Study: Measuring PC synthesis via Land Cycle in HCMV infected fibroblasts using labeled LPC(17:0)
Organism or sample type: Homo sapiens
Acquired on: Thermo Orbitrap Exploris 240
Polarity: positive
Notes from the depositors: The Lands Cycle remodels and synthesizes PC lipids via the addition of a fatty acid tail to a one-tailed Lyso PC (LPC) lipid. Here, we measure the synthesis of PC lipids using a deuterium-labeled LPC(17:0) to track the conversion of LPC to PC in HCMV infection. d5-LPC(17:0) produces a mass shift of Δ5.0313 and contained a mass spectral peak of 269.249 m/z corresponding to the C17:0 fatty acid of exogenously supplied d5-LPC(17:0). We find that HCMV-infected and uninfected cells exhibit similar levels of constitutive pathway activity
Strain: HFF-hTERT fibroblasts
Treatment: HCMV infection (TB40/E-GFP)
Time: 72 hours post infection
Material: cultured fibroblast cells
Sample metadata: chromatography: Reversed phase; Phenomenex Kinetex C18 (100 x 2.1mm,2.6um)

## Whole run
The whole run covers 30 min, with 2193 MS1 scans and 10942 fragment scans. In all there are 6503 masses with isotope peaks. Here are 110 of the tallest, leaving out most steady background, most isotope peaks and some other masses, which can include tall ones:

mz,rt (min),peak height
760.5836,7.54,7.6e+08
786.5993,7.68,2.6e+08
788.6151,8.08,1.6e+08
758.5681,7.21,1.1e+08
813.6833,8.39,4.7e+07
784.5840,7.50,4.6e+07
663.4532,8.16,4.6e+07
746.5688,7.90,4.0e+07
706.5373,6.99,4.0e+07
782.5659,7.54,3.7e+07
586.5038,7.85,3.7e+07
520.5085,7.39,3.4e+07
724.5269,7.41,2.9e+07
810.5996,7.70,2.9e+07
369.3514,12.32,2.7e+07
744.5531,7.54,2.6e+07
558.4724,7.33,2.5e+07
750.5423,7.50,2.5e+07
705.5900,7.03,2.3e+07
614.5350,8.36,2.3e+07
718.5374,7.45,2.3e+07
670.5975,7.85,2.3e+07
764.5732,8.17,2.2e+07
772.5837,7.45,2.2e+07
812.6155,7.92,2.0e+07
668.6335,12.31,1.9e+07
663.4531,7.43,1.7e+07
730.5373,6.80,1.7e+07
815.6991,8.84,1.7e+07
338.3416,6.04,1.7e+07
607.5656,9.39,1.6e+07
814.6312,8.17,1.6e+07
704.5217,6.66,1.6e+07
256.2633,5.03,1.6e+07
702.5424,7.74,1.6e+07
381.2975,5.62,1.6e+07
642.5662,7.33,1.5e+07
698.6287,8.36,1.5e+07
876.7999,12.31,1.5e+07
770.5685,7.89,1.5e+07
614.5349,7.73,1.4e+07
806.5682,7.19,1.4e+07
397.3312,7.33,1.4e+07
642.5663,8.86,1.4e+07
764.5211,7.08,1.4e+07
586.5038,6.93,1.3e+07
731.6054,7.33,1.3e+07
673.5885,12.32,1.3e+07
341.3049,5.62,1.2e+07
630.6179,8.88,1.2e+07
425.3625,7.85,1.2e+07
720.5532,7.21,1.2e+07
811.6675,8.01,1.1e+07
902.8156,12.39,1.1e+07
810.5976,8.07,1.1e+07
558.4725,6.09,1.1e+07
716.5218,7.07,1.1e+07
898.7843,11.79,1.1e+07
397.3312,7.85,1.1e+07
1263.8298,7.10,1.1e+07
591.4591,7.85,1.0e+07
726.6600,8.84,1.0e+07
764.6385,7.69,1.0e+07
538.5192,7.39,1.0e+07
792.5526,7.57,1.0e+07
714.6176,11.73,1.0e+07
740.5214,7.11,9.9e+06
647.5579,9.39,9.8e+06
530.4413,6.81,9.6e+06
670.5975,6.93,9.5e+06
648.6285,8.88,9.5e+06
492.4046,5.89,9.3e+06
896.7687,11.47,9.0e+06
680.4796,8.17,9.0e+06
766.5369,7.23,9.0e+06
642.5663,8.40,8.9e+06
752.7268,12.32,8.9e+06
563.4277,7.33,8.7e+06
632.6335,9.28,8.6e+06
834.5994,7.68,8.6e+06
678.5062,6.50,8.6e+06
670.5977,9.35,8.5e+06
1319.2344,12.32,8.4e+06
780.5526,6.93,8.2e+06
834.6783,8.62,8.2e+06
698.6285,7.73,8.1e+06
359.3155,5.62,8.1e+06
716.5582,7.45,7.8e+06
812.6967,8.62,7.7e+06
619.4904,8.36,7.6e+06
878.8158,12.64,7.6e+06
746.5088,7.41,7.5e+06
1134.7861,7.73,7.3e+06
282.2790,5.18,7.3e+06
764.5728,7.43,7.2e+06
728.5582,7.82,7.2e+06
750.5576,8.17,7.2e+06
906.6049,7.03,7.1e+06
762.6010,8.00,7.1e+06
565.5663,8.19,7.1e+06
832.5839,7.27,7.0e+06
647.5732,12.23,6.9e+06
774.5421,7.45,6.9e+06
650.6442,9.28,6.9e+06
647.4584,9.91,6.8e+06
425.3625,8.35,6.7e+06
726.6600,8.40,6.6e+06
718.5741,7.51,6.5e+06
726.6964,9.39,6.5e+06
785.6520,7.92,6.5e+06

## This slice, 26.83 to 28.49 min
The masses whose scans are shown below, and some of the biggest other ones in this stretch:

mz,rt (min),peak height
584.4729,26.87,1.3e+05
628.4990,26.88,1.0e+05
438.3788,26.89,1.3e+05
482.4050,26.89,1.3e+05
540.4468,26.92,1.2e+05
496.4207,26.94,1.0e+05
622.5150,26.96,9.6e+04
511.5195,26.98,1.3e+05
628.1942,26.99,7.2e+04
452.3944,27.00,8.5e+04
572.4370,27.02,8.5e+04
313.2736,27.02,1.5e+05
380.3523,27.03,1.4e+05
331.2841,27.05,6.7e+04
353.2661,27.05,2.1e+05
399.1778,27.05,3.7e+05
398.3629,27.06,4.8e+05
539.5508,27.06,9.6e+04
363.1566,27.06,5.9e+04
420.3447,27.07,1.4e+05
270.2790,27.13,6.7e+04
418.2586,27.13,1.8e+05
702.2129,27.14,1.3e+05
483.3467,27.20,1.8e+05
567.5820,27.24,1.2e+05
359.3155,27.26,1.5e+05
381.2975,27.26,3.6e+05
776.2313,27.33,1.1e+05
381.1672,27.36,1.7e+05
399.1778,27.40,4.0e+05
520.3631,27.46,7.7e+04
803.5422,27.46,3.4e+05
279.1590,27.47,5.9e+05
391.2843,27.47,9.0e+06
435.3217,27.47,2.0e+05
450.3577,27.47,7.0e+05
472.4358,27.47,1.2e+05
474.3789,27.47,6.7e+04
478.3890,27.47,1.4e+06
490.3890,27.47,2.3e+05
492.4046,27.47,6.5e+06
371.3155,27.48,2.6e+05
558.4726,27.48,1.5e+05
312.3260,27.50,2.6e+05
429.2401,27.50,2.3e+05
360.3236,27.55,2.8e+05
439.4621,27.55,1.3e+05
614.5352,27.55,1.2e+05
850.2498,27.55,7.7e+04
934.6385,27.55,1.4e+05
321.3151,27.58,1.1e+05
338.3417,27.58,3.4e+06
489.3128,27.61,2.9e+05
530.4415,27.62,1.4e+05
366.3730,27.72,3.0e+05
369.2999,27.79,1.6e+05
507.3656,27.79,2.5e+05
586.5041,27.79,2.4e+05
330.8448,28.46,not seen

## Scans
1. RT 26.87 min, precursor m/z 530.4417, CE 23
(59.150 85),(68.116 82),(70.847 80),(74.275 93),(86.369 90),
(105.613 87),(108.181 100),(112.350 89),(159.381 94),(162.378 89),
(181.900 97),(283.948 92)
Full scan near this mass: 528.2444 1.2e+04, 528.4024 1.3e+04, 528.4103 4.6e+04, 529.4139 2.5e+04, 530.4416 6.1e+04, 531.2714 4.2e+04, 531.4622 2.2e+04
Best ion formula, uncertain: C30H60NO6+. A better scan would help confirm this. Much of the strong signal is not assigned to this ion.

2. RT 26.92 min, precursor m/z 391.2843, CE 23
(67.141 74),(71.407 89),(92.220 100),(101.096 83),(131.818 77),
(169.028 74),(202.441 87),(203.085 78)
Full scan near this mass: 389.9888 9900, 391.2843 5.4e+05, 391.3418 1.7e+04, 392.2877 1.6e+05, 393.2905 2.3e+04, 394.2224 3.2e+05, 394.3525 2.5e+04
Best ion formula, uncertain: C24H39O4+. Much of the strong signal is not assigned to this ion.

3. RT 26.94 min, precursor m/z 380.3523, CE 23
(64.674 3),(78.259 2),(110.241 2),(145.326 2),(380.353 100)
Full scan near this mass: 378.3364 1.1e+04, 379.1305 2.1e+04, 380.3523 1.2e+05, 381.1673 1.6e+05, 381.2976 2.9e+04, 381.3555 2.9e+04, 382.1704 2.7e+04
Best ion formula, uncertain: C24H46NO2+. A better scan would help confirm this.

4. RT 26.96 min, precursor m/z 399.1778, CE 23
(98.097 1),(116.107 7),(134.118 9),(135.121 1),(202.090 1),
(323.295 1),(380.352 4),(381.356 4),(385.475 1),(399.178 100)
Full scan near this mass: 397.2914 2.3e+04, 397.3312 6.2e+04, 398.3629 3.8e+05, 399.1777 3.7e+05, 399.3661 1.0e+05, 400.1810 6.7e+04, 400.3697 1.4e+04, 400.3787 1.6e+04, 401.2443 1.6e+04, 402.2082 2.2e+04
Formula: undetermined. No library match.

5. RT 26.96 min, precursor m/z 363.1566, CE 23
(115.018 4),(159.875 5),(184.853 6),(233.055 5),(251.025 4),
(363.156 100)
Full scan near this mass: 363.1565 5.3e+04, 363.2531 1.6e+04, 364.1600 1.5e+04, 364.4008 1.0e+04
Best ion formula, uncertain: C21H24NaO4+. Another ion of the same compound would help confirm this.

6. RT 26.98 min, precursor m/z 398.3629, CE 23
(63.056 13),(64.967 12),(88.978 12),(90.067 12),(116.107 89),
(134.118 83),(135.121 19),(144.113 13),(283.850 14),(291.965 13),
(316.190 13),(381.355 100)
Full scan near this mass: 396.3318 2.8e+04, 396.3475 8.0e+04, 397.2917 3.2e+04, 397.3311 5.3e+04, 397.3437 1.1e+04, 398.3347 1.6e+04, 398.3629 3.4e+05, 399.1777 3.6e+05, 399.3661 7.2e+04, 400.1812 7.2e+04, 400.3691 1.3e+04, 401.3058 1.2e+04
Best ion formula, uncertain: C24H48NO3+. Another ion of the same compound would help confirm this.

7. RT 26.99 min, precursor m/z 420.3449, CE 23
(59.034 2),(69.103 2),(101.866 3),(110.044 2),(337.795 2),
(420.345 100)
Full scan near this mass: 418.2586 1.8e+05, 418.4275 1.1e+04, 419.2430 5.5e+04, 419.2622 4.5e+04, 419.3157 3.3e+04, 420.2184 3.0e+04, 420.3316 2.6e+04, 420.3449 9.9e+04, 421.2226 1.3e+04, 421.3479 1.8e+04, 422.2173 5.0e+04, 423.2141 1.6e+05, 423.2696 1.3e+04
The ion is C24H47NNaO3+. Another ion of the same compound would help confirm this.

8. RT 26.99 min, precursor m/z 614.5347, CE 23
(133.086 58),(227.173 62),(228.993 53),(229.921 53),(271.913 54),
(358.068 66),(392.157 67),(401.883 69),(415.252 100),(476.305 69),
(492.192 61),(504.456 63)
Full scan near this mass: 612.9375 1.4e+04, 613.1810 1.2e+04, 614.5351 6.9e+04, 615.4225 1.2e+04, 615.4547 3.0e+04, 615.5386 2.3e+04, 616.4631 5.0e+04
Best ion formula, uncertain: C36H72NO6+. A better scan would help confirm this. Much of the strong signal is not assigned to this ion.

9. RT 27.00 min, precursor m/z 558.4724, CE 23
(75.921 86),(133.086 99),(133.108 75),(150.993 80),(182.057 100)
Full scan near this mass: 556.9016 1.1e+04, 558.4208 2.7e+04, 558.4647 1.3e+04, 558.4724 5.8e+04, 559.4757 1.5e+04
Best ion formula, uncertain: C32H64NO6+. A better scan would help confirm this.

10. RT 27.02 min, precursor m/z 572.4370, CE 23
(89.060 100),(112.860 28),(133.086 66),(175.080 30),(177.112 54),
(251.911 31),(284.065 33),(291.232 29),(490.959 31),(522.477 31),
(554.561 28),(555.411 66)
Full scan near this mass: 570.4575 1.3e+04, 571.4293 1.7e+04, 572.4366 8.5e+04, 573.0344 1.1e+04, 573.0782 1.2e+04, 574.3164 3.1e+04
Precursor loses NH3 to 555.411. Peaks explained: 555.411 C28H59O10+, 291.232 C19H31O2+, 177.112 C8H17O4+, 133.086 C6H13O3+, 89.060 C4H9O2+. Best ion formula, uncertain: C28H62NO10+. Confidence 0.53.
Structure candidates for C28H58O10 [M+NH4]+, most likely first:
17% CCCCCCCCCCOCCOCCOCCOCCOCCOCCOCCOCCOCCO
83% not listed

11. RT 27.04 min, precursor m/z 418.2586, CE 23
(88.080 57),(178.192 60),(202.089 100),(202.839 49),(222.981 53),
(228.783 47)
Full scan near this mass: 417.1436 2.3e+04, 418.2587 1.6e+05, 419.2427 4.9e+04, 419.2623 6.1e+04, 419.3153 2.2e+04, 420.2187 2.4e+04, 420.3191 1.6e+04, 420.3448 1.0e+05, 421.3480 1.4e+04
Best ion formula, uncertain: C24H36NO5+. A better scan would help confirm this. Much of the strong signal is not assigned to this ion.

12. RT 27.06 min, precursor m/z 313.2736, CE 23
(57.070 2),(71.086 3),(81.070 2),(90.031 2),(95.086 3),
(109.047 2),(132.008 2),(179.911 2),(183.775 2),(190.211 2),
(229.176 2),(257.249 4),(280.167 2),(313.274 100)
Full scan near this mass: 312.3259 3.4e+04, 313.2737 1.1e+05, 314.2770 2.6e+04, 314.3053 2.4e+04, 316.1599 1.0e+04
The ion is C19H37O3+. A better scan would help confirm this.

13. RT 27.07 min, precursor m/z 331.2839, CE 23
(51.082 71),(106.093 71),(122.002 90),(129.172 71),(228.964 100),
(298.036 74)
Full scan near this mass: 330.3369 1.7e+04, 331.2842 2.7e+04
The ion is C19H39O4+. Another ion of the same compound would help confirm this. Much of the strong signal is not assigned to this ion.

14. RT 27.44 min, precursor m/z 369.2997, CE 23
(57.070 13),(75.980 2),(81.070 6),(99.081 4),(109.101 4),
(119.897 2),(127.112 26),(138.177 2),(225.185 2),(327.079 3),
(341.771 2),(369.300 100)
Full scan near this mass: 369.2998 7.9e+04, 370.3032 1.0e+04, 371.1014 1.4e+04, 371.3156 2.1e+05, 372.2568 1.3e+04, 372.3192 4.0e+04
Peaks explained: 127.112 C8H15O+, 99.081 C6H11O+, 81.070 C6H9+, 57.070 C4H9+. Best ion formula, uncertain: C22H41O4+.

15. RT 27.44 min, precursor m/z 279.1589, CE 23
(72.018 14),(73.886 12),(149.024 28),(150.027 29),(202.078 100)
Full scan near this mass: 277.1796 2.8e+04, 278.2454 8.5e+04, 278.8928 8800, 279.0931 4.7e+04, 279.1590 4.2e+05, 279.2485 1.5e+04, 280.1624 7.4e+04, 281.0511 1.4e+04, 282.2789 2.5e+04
The ion is C16H23O4+. A better scan would help confirm this. Much of the strong signal is not assigned to this ion.

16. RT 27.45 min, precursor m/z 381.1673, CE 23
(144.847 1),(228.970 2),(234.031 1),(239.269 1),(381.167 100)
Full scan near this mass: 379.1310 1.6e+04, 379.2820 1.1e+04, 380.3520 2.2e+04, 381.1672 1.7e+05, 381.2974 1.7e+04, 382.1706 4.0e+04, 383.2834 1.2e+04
Best ion formula, uncertain: C21H26NaO5+. Another ion of the same compound would help confirm this.

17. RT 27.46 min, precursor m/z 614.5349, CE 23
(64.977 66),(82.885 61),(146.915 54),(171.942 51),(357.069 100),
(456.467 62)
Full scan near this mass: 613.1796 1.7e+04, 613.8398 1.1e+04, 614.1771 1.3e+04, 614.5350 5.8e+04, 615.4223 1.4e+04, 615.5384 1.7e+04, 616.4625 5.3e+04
Best ion formula, uncertain: C36H72NO6+. A better scan would help confirm this. Much of the strong signal is not assigned to this ion.

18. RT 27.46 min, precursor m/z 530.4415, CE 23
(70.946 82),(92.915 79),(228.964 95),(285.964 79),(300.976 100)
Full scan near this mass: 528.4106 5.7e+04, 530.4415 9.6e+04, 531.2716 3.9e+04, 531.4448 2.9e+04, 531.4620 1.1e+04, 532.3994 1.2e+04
Best ion formula, uncertain: C30H60NO6+. A better scan would help confirm this. Much of the strong signal is not assigned to this ion.

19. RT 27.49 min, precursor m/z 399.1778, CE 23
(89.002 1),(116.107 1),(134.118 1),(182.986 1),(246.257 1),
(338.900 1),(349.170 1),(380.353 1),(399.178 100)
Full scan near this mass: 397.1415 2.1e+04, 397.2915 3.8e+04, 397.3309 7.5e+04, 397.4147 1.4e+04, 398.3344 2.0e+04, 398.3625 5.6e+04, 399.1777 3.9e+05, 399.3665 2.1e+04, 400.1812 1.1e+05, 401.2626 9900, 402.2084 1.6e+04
Best ion formula, uncertain: C21H28NaO6+. Another ion of the same compound would help confirm this.

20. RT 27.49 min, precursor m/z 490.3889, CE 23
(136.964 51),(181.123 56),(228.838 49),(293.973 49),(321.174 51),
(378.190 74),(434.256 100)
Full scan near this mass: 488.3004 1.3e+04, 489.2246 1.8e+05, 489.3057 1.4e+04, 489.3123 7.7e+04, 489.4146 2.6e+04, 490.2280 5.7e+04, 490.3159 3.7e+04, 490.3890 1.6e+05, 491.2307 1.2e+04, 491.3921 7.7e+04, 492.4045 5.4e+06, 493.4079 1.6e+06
Best ion formula, uncertain: C30H52NO4+.

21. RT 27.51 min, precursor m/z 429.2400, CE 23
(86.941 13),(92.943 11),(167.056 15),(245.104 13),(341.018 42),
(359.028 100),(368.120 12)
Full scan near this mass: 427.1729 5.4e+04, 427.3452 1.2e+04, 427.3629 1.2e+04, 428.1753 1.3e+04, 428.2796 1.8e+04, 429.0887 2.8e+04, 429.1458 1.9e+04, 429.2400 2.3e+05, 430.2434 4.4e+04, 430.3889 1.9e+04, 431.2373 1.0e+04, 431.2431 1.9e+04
Likely siloxane background ion. Confidence 0.95.

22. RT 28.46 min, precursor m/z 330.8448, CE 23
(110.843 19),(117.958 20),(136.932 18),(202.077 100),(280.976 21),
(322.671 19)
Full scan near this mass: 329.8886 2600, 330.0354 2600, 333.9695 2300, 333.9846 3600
Likely inorganic or metal-containing ion. Confidence 0.65.

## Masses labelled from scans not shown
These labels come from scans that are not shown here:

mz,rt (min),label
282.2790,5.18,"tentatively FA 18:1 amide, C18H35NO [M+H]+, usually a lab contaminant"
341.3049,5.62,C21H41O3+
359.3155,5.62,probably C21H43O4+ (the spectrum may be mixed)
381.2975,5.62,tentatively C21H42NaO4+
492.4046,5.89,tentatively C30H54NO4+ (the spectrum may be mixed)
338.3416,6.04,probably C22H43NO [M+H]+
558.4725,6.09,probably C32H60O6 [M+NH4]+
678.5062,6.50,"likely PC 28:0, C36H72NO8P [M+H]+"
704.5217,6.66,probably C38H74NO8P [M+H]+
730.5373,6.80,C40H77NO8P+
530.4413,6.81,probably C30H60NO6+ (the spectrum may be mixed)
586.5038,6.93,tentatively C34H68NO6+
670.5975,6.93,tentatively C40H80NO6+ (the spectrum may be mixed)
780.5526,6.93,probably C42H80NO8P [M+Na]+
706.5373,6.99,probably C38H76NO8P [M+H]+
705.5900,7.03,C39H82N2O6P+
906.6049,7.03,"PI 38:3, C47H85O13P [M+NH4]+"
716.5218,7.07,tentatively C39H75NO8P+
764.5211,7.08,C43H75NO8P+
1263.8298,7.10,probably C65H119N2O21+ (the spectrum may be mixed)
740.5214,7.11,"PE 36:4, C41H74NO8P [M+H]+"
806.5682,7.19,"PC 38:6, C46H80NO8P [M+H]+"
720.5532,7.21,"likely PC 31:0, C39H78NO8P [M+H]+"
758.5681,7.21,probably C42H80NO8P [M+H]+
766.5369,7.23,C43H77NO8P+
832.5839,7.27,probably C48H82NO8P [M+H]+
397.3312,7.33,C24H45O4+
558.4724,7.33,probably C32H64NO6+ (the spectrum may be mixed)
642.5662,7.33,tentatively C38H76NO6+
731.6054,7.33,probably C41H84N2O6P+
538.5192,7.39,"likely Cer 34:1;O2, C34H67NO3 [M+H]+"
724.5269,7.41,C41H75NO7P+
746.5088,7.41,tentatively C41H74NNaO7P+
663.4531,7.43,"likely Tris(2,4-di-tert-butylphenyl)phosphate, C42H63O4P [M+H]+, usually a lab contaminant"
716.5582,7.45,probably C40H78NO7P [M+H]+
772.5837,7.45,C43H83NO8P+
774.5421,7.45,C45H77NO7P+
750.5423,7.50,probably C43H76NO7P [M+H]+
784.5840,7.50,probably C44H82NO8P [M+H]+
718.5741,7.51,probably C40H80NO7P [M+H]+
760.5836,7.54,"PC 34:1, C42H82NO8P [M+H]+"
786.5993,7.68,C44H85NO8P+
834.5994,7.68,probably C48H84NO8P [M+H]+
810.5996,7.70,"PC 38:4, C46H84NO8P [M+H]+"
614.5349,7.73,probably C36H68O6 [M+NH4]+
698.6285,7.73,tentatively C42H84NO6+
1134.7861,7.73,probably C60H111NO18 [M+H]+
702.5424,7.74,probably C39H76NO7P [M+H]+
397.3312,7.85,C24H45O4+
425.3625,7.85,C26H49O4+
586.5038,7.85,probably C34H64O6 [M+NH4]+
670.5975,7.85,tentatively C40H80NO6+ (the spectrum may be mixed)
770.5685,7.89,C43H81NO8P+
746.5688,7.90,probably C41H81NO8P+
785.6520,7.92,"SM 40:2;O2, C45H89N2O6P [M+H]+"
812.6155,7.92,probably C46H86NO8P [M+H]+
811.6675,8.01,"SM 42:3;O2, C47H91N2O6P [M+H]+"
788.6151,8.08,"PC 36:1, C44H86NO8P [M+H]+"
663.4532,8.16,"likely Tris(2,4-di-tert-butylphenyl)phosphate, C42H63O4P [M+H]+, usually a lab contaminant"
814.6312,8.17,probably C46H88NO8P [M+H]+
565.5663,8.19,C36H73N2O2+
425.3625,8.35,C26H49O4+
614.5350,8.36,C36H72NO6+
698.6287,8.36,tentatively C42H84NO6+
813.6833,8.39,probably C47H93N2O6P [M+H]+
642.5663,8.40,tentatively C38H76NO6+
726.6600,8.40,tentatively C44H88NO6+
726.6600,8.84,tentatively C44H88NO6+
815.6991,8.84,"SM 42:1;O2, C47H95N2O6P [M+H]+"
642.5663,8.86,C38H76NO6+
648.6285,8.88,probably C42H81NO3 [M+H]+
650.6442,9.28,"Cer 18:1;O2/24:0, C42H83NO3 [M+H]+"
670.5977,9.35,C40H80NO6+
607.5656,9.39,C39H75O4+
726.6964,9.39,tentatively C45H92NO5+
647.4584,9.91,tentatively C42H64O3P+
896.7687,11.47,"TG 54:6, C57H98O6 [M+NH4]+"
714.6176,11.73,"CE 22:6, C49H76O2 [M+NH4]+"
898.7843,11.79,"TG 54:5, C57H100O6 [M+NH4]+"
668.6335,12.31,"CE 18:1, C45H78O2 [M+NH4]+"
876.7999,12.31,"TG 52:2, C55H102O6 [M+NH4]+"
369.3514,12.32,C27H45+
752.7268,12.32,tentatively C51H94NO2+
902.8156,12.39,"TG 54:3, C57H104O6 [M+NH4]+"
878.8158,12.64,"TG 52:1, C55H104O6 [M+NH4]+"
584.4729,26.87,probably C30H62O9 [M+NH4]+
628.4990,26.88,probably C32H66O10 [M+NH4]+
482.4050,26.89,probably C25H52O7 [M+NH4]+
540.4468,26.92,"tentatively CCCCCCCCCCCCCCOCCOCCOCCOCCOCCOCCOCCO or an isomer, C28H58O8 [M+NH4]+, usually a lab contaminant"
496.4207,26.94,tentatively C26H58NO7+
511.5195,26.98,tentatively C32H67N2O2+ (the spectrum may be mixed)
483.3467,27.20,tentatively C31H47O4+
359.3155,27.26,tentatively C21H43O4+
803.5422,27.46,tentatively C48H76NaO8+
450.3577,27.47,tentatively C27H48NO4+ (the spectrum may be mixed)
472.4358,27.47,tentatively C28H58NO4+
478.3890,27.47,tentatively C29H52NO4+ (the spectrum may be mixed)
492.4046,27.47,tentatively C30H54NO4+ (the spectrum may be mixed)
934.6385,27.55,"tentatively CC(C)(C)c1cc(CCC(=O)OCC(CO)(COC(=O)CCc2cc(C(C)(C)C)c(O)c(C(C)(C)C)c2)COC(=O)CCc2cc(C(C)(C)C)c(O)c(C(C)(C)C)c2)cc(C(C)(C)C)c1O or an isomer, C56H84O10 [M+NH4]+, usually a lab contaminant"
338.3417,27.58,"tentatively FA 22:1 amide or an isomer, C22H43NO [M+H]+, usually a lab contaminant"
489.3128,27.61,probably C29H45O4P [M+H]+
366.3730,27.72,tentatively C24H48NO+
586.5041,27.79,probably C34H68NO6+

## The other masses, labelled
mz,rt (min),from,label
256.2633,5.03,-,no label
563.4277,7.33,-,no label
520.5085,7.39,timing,probably [M+H-H2O]+ of the molecule that gives 538.5192 (likely Cer 34:1;O2)
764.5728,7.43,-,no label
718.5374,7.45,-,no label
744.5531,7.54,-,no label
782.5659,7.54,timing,probably [M+Na]+ of the molecule that gives 760.5836 (PC 34:1)
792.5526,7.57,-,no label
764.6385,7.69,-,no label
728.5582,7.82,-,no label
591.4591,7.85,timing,probably [M+Na]+ of the molecule that gives 586.5038 (C34H64O6)
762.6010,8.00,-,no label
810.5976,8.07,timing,probably [M+Na]+ of the molecule that gives 788.6151 (PC 36:1)
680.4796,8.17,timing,"probably [M+NH4]+ of the molecule that gives 663.4532 (likely Tris(2,4-di-tert-butylphenyl)phosphate), usually a lab contaminant"
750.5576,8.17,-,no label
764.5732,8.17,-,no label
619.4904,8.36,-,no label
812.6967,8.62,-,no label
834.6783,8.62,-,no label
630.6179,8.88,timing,probably [M+H-H2O]+ of the molecule that gives 648.6285 (C42H81NO3)
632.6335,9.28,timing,probably [M+H-H2O]+ of the molecule that gives 650.6442 (Cer 18:1;O2/24:0)
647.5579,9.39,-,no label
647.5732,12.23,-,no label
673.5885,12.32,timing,probably [M+Na]+ of the molecule that gives 668.6335 (CE 18:1)
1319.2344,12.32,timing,probably [2M+NH4]+ of the molecule that gives 668.6335 (CE 18:1)
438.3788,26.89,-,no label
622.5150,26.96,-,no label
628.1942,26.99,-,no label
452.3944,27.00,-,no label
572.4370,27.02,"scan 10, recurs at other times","tentatively C28H62NO10+ (perhaps background, or a peak's tail)"
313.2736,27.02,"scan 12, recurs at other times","probably C19H37O3+ (perhaps background, or a peak's tail)"
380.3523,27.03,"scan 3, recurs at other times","tentatively C24H46NO2+ (perhaps background, or a peak's tail)"
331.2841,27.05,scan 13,probably C19H39O4+ (the spectrum may be mixed)
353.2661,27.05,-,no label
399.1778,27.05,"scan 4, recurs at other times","no label (perhaps background, or a peak's tail)"
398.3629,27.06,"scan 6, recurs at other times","tentatively C24H48NO3+ (perhaps background, or a peak's tail)"
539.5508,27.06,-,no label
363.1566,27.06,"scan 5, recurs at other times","tentatively C21H24NaO4+ (perhaps background, or a peak's tail)"
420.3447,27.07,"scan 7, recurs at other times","probably C24H47NNaO3+ (perhaps background, or a peak's tail)"
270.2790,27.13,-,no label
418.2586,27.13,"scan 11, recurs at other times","tentatively C24H36NO5+ (the spectrum may be mixed) (perhaps background, or a peak's tail)"
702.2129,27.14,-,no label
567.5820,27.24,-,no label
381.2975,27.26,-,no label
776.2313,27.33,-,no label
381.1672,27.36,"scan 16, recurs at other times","tentatively C21H26NaO5+ (perhaps background, or a peak's tail)"
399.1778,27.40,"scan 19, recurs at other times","tentatively C21H28NaO6+ (perhaps background, or a peak's tail)"
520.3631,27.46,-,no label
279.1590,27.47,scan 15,probably C16H23O4+ (the spectrum may be mixed)
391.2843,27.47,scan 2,tentatively C24H39O4+ (the spectrum may be mixed)
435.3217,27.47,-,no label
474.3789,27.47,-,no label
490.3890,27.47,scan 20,tentatively C30H52NO4+
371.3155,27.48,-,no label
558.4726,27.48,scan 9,tentatively C32H64NO6+
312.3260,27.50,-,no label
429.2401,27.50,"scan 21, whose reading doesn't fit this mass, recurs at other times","no label (perhaps background, or a peak's tail)"
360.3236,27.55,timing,"probably [M+Na]+ of the molecule that gives 338.3417 (tentatively FA 22:1 amide or an isomer), usually a lab contaminant"
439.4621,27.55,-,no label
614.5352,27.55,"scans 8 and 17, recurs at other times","tentatively C36H72NO6+ (the spectrum may be mixed) (perhaps background, or a peak's tail)"
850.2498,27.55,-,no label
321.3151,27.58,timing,"probably [M+H-NH3]+ of the molecule that gives 338.3417 (tentatively FA 22:1 amide or an isomer), usually a lab contaminant"
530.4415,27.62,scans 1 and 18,tentatively C30H60NO6+ (the spectrum may be mixed)
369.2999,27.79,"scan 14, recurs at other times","tentatively C22H41O4+ (perhaps background, or a peak's tail)"
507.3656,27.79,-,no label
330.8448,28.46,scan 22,"probably an inorganic or metal-containing ion (not in the survey scan, so doubtful)"

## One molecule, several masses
- At 7.39 min, 2 masses probably come from one molecule, likely Cer 34:1;O2 (C34H67NO3): 538.5192 [M+H]+ and 520.5085 [M+H-H2O]+.
- At 7.54 min, 2 masses probably come from one molecule, PC 34:1 (C42H82NO8P): 760.5836 [M+H]+ and 782.5659 [M+Na]+.
- At 7.85 min, 2 masses probably come from one molecule, C34H64O6: 586.5038 [M+NH4]+ and 591.4591 [M+Na]+.
- At 8.08 min, 2 masses probably come from one molecule, PC 36:1 (C44H86NO8P): 788.6151 [M+H]+ and 810.5976 [M+Na]+.
- At 8.16 min, 2 masses probably come from one molecule, likely Tris(2,4-di-tert-butylphenyl)phosphate (C42H63O4P), usually a lab contaminant: 663.4532 [M+H]+ and 680.4796 [M+NH4]+.
- At 8.88 min, 2 masses probably come from one molecule, C42H81NO3: 648.6285 [M+H]+ and 630.6179 [M+H-H2O]+.
- At 9.28 min, 2 masses probably come from one molecule, Cer 18:1;O2/24:0 (C42H83NO3): 650.6442 [M+H]+ and 632.6335 [M+H-H2O]+.
- At 12.31 min, 3 masses probably come from one molecule, CE 18:1 (C45H78O2): 668.6335 [M+NH4]+, 673.5885 [M+Na]+ and 1319.2344 [2M+NH4]+.
- At 27.58 min, 3 masses probably come from one molecule, tentatively FA 22:1 amide or an isomer (C22H43NO), usually a lab contaminant: 338.3417 [M+H]+, 360.3236 [M+Na]+ and 321.3151 [M+H-NH3]+.